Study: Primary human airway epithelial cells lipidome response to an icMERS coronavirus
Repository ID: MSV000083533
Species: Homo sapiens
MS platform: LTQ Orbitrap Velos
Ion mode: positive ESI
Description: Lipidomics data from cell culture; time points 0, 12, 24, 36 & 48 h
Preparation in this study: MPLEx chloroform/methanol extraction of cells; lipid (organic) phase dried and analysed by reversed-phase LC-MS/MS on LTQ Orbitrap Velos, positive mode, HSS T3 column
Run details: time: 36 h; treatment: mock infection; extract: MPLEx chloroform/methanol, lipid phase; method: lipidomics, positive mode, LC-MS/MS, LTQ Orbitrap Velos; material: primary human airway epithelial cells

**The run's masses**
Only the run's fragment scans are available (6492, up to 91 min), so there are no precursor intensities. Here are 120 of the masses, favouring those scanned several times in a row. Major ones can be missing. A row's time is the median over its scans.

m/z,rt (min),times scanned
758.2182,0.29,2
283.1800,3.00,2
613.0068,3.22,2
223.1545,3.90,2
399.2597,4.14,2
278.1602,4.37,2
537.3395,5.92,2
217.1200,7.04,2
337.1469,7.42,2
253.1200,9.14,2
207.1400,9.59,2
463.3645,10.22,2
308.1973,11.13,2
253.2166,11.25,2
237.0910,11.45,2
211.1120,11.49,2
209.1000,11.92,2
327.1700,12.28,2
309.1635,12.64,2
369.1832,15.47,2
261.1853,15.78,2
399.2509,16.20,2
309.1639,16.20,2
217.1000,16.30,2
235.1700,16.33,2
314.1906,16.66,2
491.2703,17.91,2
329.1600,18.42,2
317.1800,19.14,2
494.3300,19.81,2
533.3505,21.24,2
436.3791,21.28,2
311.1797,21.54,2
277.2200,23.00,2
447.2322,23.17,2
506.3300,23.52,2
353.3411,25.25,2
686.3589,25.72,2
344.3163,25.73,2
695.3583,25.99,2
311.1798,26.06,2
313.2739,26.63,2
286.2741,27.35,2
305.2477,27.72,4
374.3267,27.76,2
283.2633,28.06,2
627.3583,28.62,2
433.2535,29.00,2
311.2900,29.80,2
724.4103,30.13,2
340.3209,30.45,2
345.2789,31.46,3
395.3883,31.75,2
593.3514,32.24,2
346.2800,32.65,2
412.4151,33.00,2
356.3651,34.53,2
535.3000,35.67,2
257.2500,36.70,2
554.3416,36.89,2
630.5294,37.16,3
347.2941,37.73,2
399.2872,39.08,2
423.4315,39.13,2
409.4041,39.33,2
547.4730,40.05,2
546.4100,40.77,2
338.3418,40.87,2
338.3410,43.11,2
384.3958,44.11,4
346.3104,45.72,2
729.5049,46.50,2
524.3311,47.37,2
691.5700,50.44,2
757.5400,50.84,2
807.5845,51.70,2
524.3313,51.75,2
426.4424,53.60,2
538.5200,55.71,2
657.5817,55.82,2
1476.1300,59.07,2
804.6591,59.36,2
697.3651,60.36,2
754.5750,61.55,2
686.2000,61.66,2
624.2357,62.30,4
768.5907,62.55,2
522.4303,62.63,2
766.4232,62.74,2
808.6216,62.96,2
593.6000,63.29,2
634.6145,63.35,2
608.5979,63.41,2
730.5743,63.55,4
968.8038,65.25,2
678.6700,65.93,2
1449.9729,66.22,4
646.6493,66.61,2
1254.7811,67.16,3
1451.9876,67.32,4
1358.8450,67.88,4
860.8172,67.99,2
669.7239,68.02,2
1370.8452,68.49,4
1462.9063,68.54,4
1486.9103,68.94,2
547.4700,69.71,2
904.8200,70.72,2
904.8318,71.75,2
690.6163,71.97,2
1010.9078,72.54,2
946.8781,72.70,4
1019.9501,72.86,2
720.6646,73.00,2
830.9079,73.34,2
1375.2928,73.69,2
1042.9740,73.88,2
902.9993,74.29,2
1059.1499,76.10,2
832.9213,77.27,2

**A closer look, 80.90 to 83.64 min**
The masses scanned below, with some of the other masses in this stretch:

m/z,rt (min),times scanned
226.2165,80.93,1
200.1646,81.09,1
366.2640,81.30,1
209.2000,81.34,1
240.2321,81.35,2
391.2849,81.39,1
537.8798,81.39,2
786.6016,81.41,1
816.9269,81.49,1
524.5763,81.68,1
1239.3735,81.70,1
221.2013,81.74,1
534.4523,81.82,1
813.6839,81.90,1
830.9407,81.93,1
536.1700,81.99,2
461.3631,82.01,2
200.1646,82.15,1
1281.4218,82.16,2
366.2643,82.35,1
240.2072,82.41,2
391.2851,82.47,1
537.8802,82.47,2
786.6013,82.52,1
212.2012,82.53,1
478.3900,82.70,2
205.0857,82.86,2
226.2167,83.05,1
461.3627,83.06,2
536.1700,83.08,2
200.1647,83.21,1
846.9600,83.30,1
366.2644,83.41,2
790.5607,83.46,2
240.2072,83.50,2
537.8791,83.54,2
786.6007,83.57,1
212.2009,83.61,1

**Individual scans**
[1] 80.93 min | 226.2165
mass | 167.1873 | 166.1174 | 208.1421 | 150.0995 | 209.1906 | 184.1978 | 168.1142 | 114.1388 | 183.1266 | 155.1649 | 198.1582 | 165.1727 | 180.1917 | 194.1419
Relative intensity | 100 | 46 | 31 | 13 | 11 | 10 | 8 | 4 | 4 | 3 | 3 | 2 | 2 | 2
Tentative composition C14H28NO+. Much of the strong signal is not assigned to this ion.

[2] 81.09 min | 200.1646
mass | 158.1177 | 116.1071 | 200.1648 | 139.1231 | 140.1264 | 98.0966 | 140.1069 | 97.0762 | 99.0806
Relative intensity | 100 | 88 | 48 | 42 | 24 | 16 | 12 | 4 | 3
Likely formula C11H21NO2 ([M+H]+, ion C11H22NO2+).
Assigned peaks: 98.0966 = C6H12N+ | 116.1071 = C6H14NO+ loss of C5H8O | 140.1069 = C8H14NO+ loss of C3H8O | 158.1177 = C8H16NO2+ loss of C3H6 | 200.1648 = C11H22NO2+ (precursor)

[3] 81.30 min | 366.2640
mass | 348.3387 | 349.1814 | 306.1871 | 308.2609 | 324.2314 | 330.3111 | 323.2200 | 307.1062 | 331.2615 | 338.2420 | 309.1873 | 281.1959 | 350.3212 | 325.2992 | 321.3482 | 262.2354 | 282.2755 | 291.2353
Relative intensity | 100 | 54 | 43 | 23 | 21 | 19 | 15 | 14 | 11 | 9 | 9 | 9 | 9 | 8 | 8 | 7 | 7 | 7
Tentative composition C21H36NO4+. Much of the strong signal is not assigned to this ion.

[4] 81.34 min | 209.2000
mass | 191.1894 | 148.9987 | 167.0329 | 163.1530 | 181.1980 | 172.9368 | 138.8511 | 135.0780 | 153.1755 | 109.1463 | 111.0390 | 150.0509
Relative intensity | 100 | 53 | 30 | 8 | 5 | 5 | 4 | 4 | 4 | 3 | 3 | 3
Tentative composition C13H25N2+. This scan alone may not settle the call.

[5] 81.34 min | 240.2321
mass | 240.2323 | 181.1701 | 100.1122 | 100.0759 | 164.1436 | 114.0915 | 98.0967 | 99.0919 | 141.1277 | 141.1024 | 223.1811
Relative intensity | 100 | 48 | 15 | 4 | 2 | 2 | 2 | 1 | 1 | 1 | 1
Tentative composition C15H30NO+.

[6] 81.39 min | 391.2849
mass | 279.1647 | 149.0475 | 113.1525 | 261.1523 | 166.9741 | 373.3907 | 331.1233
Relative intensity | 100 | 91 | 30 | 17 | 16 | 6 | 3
Tentative composition C24H39O4+. Much of the strong signal is not assigned to this ion.

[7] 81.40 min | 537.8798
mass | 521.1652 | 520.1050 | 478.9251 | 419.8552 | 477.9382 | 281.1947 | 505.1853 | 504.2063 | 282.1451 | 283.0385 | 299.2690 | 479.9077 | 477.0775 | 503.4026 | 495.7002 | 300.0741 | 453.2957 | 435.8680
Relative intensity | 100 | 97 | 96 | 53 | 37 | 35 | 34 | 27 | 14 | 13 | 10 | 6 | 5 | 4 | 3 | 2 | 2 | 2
Reads as inorganic or metal-containing ion. This scan alone may not settle the call.

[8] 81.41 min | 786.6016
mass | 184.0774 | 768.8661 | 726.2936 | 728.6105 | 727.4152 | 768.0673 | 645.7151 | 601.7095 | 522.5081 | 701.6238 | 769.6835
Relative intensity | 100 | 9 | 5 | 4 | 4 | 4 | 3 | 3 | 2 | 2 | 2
The ion is C44H85NO8P+.

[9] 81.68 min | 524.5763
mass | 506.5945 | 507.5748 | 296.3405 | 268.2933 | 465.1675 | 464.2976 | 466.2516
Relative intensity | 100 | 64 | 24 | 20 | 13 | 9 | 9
Tentative composition C35H74NO+.

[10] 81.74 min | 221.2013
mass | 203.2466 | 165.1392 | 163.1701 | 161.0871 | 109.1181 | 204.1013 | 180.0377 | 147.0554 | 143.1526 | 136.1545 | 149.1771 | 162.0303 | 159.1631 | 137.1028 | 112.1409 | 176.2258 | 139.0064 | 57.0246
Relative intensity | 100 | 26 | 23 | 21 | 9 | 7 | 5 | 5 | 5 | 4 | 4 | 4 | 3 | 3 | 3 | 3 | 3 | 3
Neutral losses: C4H8 to 165.1392. Low-mass fragments fit 165.1392 C10H17N2+.

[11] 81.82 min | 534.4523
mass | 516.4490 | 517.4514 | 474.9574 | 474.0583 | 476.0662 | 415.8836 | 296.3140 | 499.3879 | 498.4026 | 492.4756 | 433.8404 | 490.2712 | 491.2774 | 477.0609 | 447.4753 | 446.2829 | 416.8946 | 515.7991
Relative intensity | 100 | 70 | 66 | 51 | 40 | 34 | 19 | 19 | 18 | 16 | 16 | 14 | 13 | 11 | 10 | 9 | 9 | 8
Tentative composition C33H60NO4+.

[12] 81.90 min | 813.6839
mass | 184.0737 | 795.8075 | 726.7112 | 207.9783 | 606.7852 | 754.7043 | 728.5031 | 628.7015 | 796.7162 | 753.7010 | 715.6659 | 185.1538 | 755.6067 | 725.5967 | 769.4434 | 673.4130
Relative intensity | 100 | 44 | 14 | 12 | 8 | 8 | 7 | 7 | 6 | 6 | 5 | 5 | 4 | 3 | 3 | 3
Lipid: SM 42:2;O2 (C47H93N2O6P, [M+H]+).
Assigned peaks: 184.0737 = C5H15NO4P+ | 185.1538 = C11H21O2+

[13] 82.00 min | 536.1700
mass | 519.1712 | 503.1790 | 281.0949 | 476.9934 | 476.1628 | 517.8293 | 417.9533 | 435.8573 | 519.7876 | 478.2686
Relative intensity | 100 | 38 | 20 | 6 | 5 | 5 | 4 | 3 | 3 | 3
Reads as siloxane background ion. This scan alone may not settle the call.

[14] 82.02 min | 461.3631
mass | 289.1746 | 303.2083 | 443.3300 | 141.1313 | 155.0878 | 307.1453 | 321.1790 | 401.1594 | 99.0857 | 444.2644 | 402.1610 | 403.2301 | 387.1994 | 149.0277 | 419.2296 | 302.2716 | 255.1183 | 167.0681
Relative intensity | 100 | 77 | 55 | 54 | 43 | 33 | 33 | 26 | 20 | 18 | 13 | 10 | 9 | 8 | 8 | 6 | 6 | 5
Tentative composition C29H49O4+. This scan alone may not settle the call. Much of the strong signal is not assigned to this ion.

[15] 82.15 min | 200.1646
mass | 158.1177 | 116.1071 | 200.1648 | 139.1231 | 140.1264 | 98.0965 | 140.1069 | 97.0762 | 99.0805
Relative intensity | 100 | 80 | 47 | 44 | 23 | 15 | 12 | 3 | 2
Likely formula C11H21NO2 ([M+H]+, ion C11H22NO2+).
Assigned peaks: 98.0965 = C6H12N+ | 116.1071 = C6H14NO+ loss of C5H8O | 140.1069 = C8H14NO+ loss of C3H8O | 158.1177 = C8H16NO2+ loss of C3H6 | 200.1648 = C11H22NO2+ (precursor)

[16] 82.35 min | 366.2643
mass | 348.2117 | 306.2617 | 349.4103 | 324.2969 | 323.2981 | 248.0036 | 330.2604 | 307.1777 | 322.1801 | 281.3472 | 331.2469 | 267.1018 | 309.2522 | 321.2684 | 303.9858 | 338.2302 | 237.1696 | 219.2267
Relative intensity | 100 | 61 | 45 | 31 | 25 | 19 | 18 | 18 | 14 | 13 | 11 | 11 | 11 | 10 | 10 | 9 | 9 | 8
Tentative composition C21H36NO4+. Much of the strong signal is not assigned to this ion.

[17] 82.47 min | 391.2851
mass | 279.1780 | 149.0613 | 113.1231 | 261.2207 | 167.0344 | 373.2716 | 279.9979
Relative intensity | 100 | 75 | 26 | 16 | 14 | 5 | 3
Tentative composition C24H39O4+. Much of the strong signal is not assigned to this ion.

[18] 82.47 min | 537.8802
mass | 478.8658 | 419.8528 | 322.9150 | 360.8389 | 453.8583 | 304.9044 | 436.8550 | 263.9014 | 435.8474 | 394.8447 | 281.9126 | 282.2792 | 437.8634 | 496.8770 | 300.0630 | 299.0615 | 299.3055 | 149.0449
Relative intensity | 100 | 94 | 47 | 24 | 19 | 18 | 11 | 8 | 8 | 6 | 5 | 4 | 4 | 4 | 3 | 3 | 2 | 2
Reads as inorganic or metal-containing ion.

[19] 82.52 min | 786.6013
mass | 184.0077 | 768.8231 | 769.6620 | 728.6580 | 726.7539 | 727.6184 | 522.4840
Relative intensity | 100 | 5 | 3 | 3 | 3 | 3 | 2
Tentative composition C44H85NO8P+. This scan alone may not settle the call.

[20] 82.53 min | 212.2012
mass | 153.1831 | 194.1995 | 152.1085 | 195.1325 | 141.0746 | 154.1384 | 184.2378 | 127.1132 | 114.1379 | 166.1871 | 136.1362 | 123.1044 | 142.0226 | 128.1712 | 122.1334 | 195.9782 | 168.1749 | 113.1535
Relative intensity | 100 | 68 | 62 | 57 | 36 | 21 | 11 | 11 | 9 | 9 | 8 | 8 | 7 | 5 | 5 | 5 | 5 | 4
Tentative composition C13H26NO+. This scan alone may not settle the call. Much of the strong signal is not assigned to this ion.

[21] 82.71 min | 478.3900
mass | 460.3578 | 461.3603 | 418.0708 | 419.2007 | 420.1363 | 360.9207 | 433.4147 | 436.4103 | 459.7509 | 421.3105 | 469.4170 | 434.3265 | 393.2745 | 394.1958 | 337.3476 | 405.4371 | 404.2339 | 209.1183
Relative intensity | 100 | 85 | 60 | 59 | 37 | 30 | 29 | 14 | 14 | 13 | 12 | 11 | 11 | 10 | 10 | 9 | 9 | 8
Tentative composition C29H52NO4+.

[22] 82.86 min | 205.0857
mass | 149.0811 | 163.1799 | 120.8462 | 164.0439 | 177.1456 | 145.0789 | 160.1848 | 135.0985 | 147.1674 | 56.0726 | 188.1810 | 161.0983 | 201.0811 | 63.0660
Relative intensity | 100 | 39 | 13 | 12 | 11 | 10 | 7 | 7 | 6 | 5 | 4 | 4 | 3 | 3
Tentative composition C12H13O3+. This scan alone may not settle the call. Much of the strong signal is not assigned to this ion.

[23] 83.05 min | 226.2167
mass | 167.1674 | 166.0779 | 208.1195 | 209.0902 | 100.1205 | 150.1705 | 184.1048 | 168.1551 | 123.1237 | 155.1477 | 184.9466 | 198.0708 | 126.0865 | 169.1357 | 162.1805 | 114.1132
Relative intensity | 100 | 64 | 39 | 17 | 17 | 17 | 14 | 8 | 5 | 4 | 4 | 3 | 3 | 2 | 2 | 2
Tentative composition C14H28NO+. Much of the strong signal is not assigned to this ion.

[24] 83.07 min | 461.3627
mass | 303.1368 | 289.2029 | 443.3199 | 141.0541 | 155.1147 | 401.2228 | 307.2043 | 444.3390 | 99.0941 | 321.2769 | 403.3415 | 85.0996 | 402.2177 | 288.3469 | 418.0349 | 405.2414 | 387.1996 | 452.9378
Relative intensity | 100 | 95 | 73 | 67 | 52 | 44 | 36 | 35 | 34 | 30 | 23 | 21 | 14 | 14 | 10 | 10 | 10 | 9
Tentative composition C29H49O4+. This scan alone may not settle the call. Much of the strong signal is not assigned to this ion.

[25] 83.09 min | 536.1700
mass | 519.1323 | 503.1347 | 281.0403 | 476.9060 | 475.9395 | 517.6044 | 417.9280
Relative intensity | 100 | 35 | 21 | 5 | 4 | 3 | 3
Reads as siloxane background ion. This scan alone may not settle the call.

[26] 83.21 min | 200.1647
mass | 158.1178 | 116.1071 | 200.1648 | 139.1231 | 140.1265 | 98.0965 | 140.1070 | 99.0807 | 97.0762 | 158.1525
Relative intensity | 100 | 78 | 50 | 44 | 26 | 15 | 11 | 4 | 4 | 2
Likely formula C11H21NO2 ([M+H]+, ion C11H22NO2+).
Assigned peaks: 98.0965 = C6H12N+ | 99.0807 = C6H11O+ | 116.1071 = C6H14NO+ loss of C5H8O | 140.1070 = C8H14NO+ loss of C3H8O | 158.1178 = C8H16NO2+ loss of C3H6 | 200.1648 = C11H22NO2+ (precursor)

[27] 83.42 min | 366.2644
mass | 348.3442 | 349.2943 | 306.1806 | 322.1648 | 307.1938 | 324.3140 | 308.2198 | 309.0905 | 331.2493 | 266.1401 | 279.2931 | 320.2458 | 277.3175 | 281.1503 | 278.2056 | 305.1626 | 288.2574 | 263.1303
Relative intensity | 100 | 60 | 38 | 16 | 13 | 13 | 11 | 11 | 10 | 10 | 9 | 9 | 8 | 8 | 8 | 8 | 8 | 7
Tentative composition C21H36NO4+. Much of the strong signal is not assigned to this ion.

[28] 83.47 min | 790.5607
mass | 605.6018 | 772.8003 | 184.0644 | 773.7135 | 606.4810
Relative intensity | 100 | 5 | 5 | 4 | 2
Likely formula C42H80NO10P ([M+H]+, ion C42H81NO10P+). This scan alone may not settle the call.

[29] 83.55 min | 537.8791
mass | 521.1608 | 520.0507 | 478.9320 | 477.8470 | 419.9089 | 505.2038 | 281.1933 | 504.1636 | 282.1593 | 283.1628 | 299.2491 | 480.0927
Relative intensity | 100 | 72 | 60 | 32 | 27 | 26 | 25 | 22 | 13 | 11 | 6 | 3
Reads as inorganic or metal-containing ion. This scan alone may not settle the call.

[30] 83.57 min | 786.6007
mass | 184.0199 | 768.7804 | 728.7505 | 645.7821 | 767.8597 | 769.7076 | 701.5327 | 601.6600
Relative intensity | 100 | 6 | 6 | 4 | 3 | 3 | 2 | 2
Tentative composition C44H85NO8P+.

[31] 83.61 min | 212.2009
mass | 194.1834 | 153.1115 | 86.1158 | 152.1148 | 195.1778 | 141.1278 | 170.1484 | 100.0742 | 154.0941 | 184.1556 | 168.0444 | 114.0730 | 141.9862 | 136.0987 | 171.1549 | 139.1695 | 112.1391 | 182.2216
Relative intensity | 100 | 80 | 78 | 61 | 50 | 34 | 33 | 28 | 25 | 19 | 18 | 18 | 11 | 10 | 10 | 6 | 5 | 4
Tentative composition C13H26NO+. Much of the strong signal is not assigned to this ion.

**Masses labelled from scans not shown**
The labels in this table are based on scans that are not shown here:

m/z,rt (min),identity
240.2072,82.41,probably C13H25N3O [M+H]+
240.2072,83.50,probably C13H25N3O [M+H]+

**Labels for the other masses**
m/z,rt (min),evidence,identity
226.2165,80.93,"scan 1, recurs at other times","tentatively C14H28NO+ (the spectrum may be mixed) (perhaps background, or a peak's tail)"
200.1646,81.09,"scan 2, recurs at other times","probably C11H21NO2 [M+H]+ (perhaps background, or a peak's tail)"
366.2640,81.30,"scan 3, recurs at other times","tentatively C21H36NO4+ (the spectrum may be mixed) (perhaps background, or a peak's tail)"
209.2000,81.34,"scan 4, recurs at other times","tentatively C13H25N2+ (perhaps background, or a peak's tail)"
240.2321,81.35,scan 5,tentatively C15H30NO+
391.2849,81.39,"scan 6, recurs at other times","tentatively C24H39O4+ (the spectrum may be mixed) (perhaps background, or a peak's tail)"
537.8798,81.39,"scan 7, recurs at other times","probably an inorganic or metal-containing ion (perhaps background, or a peak's tail)"
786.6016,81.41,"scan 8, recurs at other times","probably C44H85NO8P+ (perhaps background, or a peak's tail)"
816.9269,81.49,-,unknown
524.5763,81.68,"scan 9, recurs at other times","tentatively C35H74NO+ (perhaps background, or a peak's tail)"
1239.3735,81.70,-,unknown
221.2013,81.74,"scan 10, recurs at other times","unknown (perhaps background, or a peak's tail)"
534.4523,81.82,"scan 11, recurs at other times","tentatively C33H60NO4+ (perhaps background, or a peak's tail)"
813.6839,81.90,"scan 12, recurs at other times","SM 42:2;O2, C47H93N2O6P [M+H]+ (perhaps background, or a peak's tail)"
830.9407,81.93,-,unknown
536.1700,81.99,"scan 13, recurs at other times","probably a siloxane background ion (perhaps background, or a peak's tail)"
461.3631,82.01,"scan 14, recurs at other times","tentatively C29H49O4+ (the spectrum may be mixed) (perhaps background, or a peak's tail)"
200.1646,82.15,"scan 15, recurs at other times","probably C11H21NO2 [M+H]+ (perhaps background, or a peak's tail)"
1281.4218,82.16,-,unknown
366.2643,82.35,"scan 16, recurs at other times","tentatively C21H36NO4+ (the spectrum may be mixed) (perhaps background, or a peak's tail)"
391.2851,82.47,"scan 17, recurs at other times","tentatively C24H39O4+ (the spectrum may be mixed) (perhaps background, or a peak's tail)"
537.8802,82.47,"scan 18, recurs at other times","probably an inorganic or metal-containing ion (perhaps background, or a peak's tail)"
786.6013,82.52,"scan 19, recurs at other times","tentatively C44H85NO8P+ (perhaps background, or a peak's tail)"
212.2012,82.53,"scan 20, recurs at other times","tentatively C13H26NO+ (the spectrum may be mixed) (perhaps background, or a peak's tail)"
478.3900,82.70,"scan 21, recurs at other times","tentatively C29H52NO4+ (perhaps background, or a peak's tail)"
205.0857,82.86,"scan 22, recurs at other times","tentatively C12H13O3+ (the spectrum may be mixed) (perhaps background, or a peak's tail)"
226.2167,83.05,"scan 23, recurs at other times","tentatively C14H28NO+ (the spectrum may be mixed) (perhaps background, or a peak's tail)"
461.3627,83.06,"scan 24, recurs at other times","tentatively C29H49O4+ (the spectrum may be mixed) (perhaps background, or a peak's tail)"
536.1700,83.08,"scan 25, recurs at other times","probably a siloxane background ion (perhaps background, or a peak's tail)"
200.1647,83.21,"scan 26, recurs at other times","probably C11H21NO2 [M+H]+ (perhaps background, or a peak's tail)"
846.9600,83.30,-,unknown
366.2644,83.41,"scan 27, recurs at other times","tentatively C21H36NO4+ (the spectrum may be mixed) (perhaps background, or a peak's tail)"
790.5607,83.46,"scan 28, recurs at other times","probably C42H80NO10P [M+H]+ (perhaps background, or a peak's tail)"
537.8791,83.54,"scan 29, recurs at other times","probably an inorganic or metal-containing ion (perhaps background, or a peak's tail)"
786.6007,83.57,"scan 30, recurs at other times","tentatively C44H85NO8P+ (perhaps background, or a peak's tail)"
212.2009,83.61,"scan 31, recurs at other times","tentatively C13H26NO+ (the spectrum may be mixed) (perhaps background, or a peak's tail)"